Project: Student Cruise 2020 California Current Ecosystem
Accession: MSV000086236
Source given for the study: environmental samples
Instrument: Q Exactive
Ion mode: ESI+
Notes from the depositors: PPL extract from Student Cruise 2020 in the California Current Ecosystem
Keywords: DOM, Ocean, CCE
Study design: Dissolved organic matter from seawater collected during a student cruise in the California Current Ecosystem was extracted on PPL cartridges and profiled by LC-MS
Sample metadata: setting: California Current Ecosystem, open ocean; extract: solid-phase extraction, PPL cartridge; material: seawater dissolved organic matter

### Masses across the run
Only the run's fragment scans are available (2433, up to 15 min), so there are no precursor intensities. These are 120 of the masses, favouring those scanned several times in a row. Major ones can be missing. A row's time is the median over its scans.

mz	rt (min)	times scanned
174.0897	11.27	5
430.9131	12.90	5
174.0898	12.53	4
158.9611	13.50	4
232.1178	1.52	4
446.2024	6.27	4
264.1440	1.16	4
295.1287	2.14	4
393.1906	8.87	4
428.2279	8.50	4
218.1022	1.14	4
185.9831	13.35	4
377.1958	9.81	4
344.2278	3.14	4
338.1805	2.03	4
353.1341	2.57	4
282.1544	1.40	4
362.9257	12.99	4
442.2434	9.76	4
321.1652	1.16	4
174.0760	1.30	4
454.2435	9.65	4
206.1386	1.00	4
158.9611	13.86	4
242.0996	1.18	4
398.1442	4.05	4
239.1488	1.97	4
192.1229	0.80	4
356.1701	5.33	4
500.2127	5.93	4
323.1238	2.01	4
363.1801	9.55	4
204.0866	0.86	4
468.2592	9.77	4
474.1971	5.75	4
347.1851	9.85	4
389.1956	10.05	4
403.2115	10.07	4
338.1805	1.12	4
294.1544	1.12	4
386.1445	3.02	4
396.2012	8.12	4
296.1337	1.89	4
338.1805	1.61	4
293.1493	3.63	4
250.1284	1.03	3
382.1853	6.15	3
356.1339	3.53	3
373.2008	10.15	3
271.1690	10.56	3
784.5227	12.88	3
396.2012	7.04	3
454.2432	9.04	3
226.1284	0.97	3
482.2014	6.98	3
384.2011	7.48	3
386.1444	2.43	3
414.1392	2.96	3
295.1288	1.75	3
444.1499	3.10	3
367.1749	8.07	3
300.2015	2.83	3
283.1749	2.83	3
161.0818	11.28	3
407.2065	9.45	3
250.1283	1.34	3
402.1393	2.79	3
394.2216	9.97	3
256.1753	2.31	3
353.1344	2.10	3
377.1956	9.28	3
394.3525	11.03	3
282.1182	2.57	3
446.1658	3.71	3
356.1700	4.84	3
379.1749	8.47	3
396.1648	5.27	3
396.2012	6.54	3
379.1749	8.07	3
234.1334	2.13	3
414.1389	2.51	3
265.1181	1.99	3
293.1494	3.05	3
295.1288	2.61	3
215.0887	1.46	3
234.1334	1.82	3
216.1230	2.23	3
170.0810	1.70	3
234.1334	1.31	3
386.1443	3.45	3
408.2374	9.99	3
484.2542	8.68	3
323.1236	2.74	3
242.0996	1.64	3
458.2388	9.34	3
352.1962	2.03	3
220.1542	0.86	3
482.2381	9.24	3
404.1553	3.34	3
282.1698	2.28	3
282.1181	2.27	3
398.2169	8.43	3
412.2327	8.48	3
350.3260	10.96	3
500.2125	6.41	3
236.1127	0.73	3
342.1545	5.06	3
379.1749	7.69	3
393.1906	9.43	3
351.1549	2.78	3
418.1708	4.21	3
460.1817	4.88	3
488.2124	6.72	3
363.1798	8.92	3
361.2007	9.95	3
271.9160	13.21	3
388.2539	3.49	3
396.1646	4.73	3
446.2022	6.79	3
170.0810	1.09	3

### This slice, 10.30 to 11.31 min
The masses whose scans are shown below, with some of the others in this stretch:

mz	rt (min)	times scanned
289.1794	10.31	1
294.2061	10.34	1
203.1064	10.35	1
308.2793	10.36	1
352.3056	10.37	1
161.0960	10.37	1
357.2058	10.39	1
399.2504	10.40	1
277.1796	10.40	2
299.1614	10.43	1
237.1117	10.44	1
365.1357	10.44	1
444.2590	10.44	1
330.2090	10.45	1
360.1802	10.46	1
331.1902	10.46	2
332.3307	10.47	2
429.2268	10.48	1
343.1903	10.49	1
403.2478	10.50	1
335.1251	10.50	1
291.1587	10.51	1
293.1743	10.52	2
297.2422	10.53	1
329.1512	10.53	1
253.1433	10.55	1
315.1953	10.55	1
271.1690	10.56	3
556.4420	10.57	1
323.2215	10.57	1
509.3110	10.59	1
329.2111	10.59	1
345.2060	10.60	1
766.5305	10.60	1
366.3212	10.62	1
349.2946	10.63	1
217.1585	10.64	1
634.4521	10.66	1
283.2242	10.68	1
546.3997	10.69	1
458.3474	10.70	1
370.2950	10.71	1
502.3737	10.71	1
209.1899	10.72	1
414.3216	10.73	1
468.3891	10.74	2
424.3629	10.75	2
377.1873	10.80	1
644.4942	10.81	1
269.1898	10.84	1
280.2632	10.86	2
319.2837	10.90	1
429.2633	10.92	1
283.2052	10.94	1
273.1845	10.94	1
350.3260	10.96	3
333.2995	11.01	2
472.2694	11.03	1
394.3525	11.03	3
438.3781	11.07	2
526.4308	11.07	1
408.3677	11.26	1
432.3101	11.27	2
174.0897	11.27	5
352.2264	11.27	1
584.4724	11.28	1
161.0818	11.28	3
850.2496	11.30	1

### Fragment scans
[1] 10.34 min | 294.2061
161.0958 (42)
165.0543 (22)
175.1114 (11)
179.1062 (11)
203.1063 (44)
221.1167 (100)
The ion is C17H28NO3+. This scan alone may not settle the call.

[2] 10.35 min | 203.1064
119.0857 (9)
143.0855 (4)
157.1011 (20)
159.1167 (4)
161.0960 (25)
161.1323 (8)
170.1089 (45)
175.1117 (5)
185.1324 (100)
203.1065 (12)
The ion is C13H15O2+.

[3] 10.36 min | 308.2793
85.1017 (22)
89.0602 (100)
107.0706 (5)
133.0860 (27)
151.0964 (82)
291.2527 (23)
Tentatively 2-[2-(2-decoxyethoxy)ethoxy]ethanol, CCCCCCCCCCOCCOCCOCCO or a related isomer (C16H34O4, [M+NH4]+). Confidence 0.56. Likely class: Organooxygen compounds.
Fragment ions: 151.0964 = C6H15O4+ | 107.0706 = C4H11O3+ | 85.1017 = C6H13+

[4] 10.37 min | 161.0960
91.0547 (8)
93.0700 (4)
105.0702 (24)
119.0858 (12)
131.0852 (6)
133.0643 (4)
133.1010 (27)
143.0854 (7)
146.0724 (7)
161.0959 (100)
The ion is C11H13O+. Confidence 1.00.
Fragment ions: 161.0959 = precursor | 146.0724 = C10H10O+• | 143.0854 = C11H11+ (loss of H2O) | 133.1010 = C10H13+ (loss of CO) | 133.0643 = C9H9O+ (loss of C2H4) | 131.0852 = C10H11+ (loss of CH2O) | 119.0858 = C9H11+ (loss of C2H2O) | 105.0702 = C8H9+ (loss of C3H4O) | 93.0700 = C7H9+ (loss of C4H4O) | 91.0547 = C7H7+ (loss of C4H6O)

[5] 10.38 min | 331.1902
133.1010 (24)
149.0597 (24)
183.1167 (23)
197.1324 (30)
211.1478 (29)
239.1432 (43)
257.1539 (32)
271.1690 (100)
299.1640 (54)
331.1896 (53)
The ion is C20H27O4+. Confidence 1.00.
Fragment ions: 331.1896 = precursor | 299.1640 = C19H23O3+ (loss of CH4O) | 257.1539 = C17H21O2+ (loss of C3H6O2) | 239.1432 = C17H19O+ (loss of C3H8O3) | 211.1478 = C16H19+ | 197.1324 = C15H17+ | 183.1167 = C14H15+ | 149.0597 = C9H9O2+ | 133.1010 = C10H13+

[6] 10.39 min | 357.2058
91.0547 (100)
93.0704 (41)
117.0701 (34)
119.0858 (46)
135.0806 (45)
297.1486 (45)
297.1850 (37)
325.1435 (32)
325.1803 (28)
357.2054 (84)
The ion is C22H29O4+. Confidence 1.00.
Fragment ions: 357.2054 = precursor | 325.1803 = C21H25O3+ (loss of CH4O) | 297.1850 = C20H25O2+ (loss of C2H4O2) | 297.1486 = C19H21O3+ (loss of C3H8O) | 135.0806 = C9H11O+ | 119.0858 = C9H11+ | 117.0701 = C9H9+ | 93.0704 = C7H9+ | 91.0547 = C7H7+

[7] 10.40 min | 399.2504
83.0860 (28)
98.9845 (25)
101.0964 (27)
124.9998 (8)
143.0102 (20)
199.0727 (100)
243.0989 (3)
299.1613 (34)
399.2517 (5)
Likely Tri(butoxyethyl)phosphate, CCCCOCCOP(=O)(OCCOCCCC)OCCOCCCC (C18H39O7P, [M+H]+). Confidence 0.90.
Fragment ions: 399.2517 = precursor | 199.0727 = C6H16O5P+ | 143.0102 = C2H8O5P+ | 124.9998 = C2H6O4P+ | 101.0964 = C6H13O+ | 98.9845 = H4O4P+ | 83.0860 = C6H11+
Possible structures for C18H39O7P [M+H]+ (probability): Tri(butoxyethyl)phosphate, CCCCOCCOP(=O)(OCCOCCCC)OCCOCCCC: 0.90 | other: 0.10

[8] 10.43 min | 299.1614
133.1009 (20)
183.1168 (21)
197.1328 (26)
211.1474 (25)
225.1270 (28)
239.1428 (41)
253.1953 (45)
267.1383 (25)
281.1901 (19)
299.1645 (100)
Unknown.

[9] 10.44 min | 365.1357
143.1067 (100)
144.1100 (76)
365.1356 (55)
Ion C20H22NaO5+, likely [M+Na]+ of C20H22O5; structure open. This scan alone may not settle the call. Confidence 0.84.
Fragment ions: 365.1356 = precursor | 143.1067 = C8H15O2+

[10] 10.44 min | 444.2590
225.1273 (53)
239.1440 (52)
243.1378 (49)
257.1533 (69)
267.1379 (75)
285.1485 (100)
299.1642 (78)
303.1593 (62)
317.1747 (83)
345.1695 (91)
Ion C22H38NO8+, likely [M+NH4]+ of C22H34O8; structure open. Confidence 0.98.
Fragment ions: 345.1695 = C20H25O5+ | 317.1747 = C19H25O4+ | 299.1642 = C19H23O3+ | 243.1378 = C16H19O2+ | 239.1440 = C17H19O+ | 225.1273 = C16H17O+

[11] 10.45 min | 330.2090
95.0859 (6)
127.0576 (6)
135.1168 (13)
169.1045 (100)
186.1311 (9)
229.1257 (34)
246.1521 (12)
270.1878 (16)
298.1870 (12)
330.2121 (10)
Ion C17H32NO3S+, likely [M+H]+ of C17H31NO3S; structure open. Confidence 0.89. Likely class: Carboxylic acids and derivatives.
Fragment ions: 330.2121 = precursor | 246.1521 = C12H24NO2S+ (loss of C5H8O) | 229.1257 = C12H21O2S+ | 186.1311 = C10H20NS+ | 169.1045 = C10H17S+ | 135.1168 = C10H15+ | 127.0576 = C7H11S+ | 95.0859 = C7H11+

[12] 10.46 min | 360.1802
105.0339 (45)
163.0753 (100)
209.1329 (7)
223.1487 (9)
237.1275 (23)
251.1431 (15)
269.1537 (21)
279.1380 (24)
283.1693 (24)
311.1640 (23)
Comes out with scan 9, and together they fit one molecule, C20H22O5, as [M+Na]+ there and [M+NH4]+ here. Likely Di(propylene glycol) dibenzoate, CC(COCC(C)OC(=O)c1ccccc1)OC(=O)c1ccccc1 or a close isomer (C20H22O5, [M+NH4]+). Confidence 0.81. Likely class: Benzene and substituted derivatives.
Fragment ions: 283.1693 = C19H23O2+ (loss of CH3NO3) | 279.1380 = C19H19O2+ | 269.1537 = C18H21O2+ (loss of C2H5NO3) | 251.1431 = C18H19O+ | 237.1275 = C17H17O+ | 223.1487 = C17H19+ | 209.1329 = C16H17+ | 163.0753 = C10H11O2+ | 105.0339 = C7H5O+
Possible structures for C20H22O5 [M+NH4]+ (probability): Di(propylene glycol) dibenzoate, CC(COCC(C)OC(=O)c1ccccc1)OC(=O)c1ccccc1: 0.50 | 2-(2-benzoyloxypropoxy)propyl benzoate, CC(COC(=O)c1ccccc1)OCC(C)OC(=O)c1ccccc1: 0.13 | 3-(3-benzoyloxypropoxy)propyl benzoate, O=C(OCCCOCCCOC(=O)c1ccccc1)c1ccccc1: 0.12 | 2-(1-benzoyloxypropan-2-yloxy)propyl benzoate, CC(COC(=O)c1ccccc1)OC(C)COC(=O)c1ccccc1: 0.08 | 3-(2-benzoyloxypropoxy)propyl benzoate, CC(COCCCOC(=O)c1ccccc1)OC(=O)c1ccccc1: 0.05 | other: 0.12

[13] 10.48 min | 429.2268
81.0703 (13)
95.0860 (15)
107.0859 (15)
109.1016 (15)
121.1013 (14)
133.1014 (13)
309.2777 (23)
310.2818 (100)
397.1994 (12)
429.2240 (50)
Fragments with one fitting formula: 133.1014 C10H13+, 121.1013 C9H13+, 109.1016 C8H13+, 107.0859 C8H11+, 95.0860 C7H11+, 81.0703 C6H9+.

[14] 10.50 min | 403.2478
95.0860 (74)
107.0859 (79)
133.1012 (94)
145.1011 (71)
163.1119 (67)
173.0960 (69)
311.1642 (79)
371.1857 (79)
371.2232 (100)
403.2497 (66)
The ion is C24H35O5+. Confidence 0.99.
Fragment ions: 403.2497 = precursor | 371.2232 = C23H31O4+ (loss of CH4O) | 173.0960 = C12H13O+ | 163.1119 = C11H15O+ | 145.1011 = C11H13+ | 133.1012 = C10H13+ | 107.0859 = C8H11+ | 95.0860 = C7H11+

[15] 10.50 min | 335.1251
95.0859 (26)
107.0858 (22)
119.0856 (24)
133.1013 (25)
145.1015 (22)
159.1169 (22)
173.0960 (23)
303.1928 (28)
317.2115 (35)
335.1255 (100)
The ion is C19H20NaO4+. This ion alone may not settle the call. Confidence 0.95.
Fragment ions: 335.1255 = precursor | 173.0960 = C12H13O+ | 159.1169 = C12H15+ | 145.1015 = C11H13+ | 133.1013 = C10H13+ | 119.0856 = C9H11+ | 107.0858 = C8H11+ | 95.0859 = C7H11+

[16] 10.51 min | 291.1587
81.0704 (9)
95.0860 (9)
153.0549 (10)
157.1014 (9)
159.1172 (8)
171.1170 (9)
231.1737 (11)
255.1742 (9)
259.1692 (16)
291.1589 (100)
Ion C17H23O4+, likely [M+H]+ of C17H22O4; structure open. Confidence 0.92.
Fragment ions: 291.1589 = precursor | 171.1170 = C13H15+ | 159.1172 = C12H15+ | 157.1014 = C12H13+ | 153.0549 = C8H9O3+ | 95.0860 = C7H11+ | 81.0704 = C6H9+

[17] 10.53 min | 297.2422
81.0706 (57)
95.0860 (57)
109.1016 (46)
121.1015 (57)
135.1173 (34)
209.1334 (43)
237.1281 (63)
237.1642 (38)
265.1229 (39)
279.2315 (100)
The ion is C18H33O3+. Confidence 1.00.
Fragment ions: 135.1173 = C10H15+ | 121.1015 = C9H13+ | 109.1016 = C8H13+ | 95.0860 = C7H11+ | 81.0706 = C6H9+

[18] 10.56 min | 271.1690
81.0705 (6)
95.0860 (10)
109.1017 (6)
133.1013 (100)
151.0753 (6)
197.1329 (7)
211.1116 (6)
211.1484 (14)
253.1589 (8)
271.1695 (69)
The ion is C18H23O2+. Confidence 1.00.
Fragment ions: 271.1695 = precursor | 253.1589 = C18H21O+ (loss of H2O) | 211.1484 = C16H19+ (loss of C2H4O2) | 211.1116 = C15H15O+ (loss of C3H8O) | 197.1329 = C15H17+ (loss of C3H6O2) | 151.0753 = C9H11O2+ | 133.1013 = C10H13+ | 109.1017 = C8H13+ | 95.0860 = C7H11+ | 81.0705 = C6H9+

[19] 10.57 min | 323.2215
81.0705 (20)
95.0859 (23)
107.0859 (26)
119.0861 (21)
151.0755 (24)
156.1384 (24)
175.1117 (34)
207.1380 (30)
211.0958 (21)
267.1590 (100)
The ion is C19H31O4+. Confidence 0.96.
Fragment ions: 267.1590 = C15H23O4+ (loss of C4H8) | 207.1380 = C13H19O2+ | 175.1117 = C12H15O+ | 151.0755 = C9H11O2+ | 119.0861 = C9H11+ | 107.0859 = C8H11+ | 95.0859 = C7H11+ | 81.0705 = C6H9+

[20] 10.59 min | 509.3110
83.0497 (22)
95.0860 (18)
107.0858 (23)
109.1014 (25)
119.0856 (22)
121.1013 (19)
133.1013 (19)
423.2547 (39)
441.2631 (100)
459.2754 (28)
The ion is C28H45O8+. Confidence 0.96.
Fragment ions: 459.2754 = C27H39O6+ | 423.2547 = C27H35O4+ | 133.1013 = C10H13+ | 121.1013 = C9H13+ | 119.0856 = C9H11+ | 109.1014 = C8H13+ | 107.0858 = C8H11+ | 95.0860 = C7H11+ | 83.0497 = C5H7O+

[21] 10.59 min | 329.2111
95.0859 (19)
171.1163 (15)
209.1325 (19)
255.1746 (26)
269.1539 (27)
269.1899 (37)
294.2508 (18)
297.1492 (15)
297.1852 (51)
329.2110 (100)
The ion is C21H29O3+. Confidence 1.00.
Fragment ions: 329.2110 = precursor | 297.1852 = C20H25O2+ (loss of CH4O) | 269.1899 = C19H25O+ (loss of C2H4O2) | 269.1539 = C18H21O2+ (loss of C3H8O) | 255.1746 = C18H23O+ (loss of C3H6O2) | 209.1325 = C16H17+ | 171.1163 = C13H15+ | 95.0859 = C7H11+

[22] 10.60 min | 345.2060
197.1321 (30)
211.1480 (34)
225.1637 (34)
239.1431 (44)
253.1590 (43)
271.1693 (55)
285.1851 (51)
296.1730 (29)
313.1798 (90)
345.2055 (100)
The ion is C21H29O4+. Confidence 1.00.
Fragment ions: 345.2055 = precursor | 313.1798 = C20H25O3+ (loss of CH4O) | 285.1851 = C19H25O2+ (loss of C2H4O2) | 271.1693 = C18H23O2+ (loss of C3H6O2) | 253.1590 = C18H21O+ (loss of C3H8O3) | 239.1431 = C17H19O+ | 225.1637 = C17H21+ | 211.1480 = C16H19+ | 197.1321 = C15H17+

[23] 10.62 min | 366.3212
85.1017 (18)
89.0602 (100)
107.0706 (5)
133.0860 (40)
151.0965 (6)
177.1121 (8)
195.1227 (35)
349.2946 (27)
Ion C19H44NO5+, likely [M+NH4]+ of C19H40O5; structure open. Confidence 0.99. Likely class: Organooxygen compounds.
Fragment ions: 349.2946 = C19H41O5+ (loss of NH3) | 195.1227 = C8H19O5+ | 151.0965 = C6H15O4+ | 107.0706 = C4H11O3+ | 85.1017 = C6H13+
Possible structures for C19H40O5 [M+NH4]+ (probability): 2-[2-[2-(2-undecoxyethoxy)ethoxy]ethoxy]ethanol, CCCCCCCCCCCOCCOCCOCCOCCO: 0.49 | other: 0.51

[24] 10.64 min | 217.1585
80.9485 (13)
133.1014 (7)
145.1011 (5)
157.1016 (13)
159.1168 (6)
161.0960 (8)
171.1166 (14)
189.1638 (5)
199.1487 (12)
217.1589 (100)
The ion is C15H21O+. Confidence 1.00.
Fragment ions: 217.1589 = precursor | 199.1487 = C15H19+ (loss of H2O) | 189.1638 = C14H21+ (loss of CO) | 171.1166 = C13H15+ (loss of C2H6O) | 161.0960 = C11H13O+ (loss of C4H8) | 159.1168 = C12H15+ (loss of C3H6O) | 157.1016 = C12H13+ (loss of C3H8O) | 145.1011 = C11H13+ (loss of C4H8O) | 133.1014 = C10H13+ (loss of C5H8O)

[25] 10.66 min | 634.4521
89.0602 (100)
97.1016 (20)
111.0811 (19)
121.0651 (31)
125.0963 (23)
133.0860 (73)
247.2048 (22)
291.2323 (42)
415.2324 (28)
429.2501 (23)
The ion is C33H64NO10+. Confidence 1.00.
Fragment ions: 291.2323 = C19H31O2+ | 133.0860 = C6H13O3+ | 125.0963 = C8H13O+ | 121.0651 = C8H9O+ | 111.0811 = C7H11O+ | 97.1016 = C7H13+ | 89.0602 = C4H9O2+

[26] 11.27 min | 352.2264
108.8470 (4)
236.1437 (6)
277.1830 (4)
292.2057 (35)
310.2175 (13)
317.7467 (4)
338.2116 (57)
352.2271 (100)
Ion C23H30NO2+, likely [M+H]+ of C23H29NO2; structure open. Confidence 0.78.
Fragment ions: 352.2271 = precursor | 338.2116 = C22H28NO2+ (loss of CH2) | 310.2175 = C21H28NO+ (loss of C2H2O) | 292.2057 = C21H26N+ (loss of C2H4O2) | 236.1437 = C17H18N+

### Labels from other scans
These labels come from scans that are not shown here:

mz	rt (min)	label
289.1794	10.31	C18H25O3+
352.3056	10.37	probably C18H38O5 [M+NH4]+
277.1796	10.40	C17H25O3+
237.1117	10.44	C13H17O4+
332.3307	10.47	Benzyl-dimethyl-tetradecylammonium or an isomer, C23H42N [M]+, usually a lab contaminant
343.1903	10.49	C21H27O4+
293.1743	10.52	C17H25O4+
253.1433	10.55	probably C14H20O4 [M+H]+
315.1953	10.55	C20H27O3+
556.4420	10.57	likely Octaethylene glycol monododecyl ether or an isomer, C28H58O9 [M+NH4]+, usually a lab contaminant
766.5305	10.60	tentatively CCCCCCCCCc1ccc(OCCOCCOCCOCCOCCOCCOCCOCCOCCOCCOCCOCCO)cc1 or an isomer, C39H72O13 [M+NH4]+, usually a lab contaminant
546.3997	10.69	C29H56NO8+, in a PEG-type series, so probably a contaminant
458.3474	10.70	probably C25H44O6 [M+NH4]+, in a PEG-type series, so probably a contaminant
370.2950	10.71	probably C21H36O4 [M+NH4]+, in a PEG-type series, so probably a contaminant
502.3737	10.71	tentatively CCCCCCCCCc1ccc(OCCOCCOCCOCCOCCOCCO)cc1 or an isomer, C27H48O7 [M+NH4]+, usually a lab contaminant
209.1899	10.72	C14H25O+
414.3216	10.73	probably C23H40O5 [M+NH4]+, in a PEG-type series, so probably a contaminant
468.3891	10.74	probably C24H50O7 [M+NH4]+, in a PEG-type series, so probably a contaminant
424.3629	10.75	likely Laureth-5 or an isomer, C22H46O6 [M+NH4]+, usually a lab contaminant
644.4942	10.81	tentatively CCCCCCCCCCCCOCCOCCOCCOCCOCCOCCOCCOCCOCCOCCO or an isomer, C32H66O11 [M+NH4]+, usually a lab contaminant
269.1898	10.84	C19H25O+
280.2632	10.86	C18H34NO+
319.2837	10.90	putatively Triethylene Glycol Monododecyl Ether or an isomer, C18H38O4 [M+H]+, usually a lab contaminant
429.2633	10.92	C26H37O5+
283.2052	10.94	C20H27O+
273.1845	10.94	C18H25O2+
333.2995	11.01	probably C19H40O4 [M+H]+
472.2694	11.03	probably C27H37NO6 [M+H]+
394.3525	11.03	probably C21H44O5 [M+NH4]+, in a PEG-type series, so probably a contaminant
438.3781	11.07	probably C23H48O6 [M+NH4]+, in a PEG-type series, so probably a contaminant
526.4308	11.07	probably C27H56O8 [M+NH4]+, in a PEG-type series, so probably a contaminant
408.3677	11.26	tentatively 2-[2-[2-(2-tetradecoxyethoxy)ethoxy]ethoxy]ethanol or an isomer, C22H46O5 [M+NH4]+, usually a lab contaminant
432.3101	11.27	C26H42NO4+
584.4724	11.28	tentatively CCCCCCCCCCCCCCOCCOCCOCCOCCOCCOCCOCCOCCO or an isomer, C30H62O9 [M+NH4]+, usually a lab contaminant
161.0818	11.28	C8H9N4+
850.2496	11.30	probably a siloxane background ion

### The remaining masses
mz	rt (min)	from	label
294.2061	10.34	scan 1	probably C17H28NO3+
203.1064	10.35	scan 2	probably C13H15O2+
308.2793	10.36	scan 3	tentatively 2-[2-(2-decoxyethoxy)ethoxy]ethanol or an isomer, C16H34O4 [M+NH4]+, usually a lab contaminant
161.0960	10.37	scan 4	C11H13O+
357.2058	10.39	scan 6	C22H29O4+
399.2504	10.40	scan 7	likely Tri(butoxyethyl)phosphate, C18H39O7P [M+H]+, usually a lab contaminant
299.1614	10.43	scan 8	unknown
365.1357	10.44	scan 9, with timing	probably [M+Na]+ of the molecule that gives 360.1802 (likely Di(propylene glycol) dibenzoate or an isomer), usually a lab contaminant
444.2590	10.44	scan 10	probably C22H34O8 [M+NH4]+
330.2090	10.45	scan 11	probably C17H31NO3S [M+H]+
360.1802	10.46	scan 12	likely Di(propylene glycol) dibenzoate or an isomer, C20H22O5 [M+NH4]+, usually a lab contaminant
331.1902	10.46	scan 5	C20H27O4+
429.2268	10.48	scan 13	unknown
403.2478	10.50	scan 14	C24H35O5+
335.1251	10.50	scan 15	probably C19H20NaO4+
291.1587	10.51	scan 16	probably C17H22O4 [M+H]+
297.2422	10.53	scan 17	C18H33O3+
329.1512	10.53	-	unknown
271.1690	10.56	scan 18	C18H23O2+
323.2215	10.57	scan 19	C19H31O4+
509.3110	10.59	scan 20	C28H45O8+
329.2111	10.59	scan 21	C21H29O3+
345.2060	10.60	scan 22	C21H29O4+
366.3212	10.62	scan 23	probably C19H40O5 [M+NH4]+
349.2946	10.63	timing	probably [M+H]+ of the molecule that gives 366.3212 (C19H40O5)
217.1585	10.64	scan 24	C15H21O+
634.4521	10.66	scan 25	C33H64NO10+, in a PEG-type series, so probably a contaminant
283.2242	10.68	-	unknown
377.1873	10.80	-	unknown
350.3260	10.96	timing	probably [M+NH4]+ of the molecule that gives 333.2995 (C19H40O4)
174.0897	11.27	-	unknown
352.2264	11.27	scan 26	probably C23H29NO2 [M+H]+

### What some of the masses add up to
- At 10.46 min, 2 masses probably come from one molecule, likely Di(propylene glycol) dibenzoate or an isomer (C20H22O5), usually a lab contaminant: 360.1802 [M+NH4]+ and 365.1357 [M+Na]+.
- At 10.62 min, 2 masses probably come from one molecule, C19H40O5: 366.3212 [M+NH4]+ and 349.2946 [M+H]+.
- At 11.01 min, 2 masses probably come from one molecule, C19H40O4: 333.2995 [M+H]+ and 350.3260 [M+NH4]+.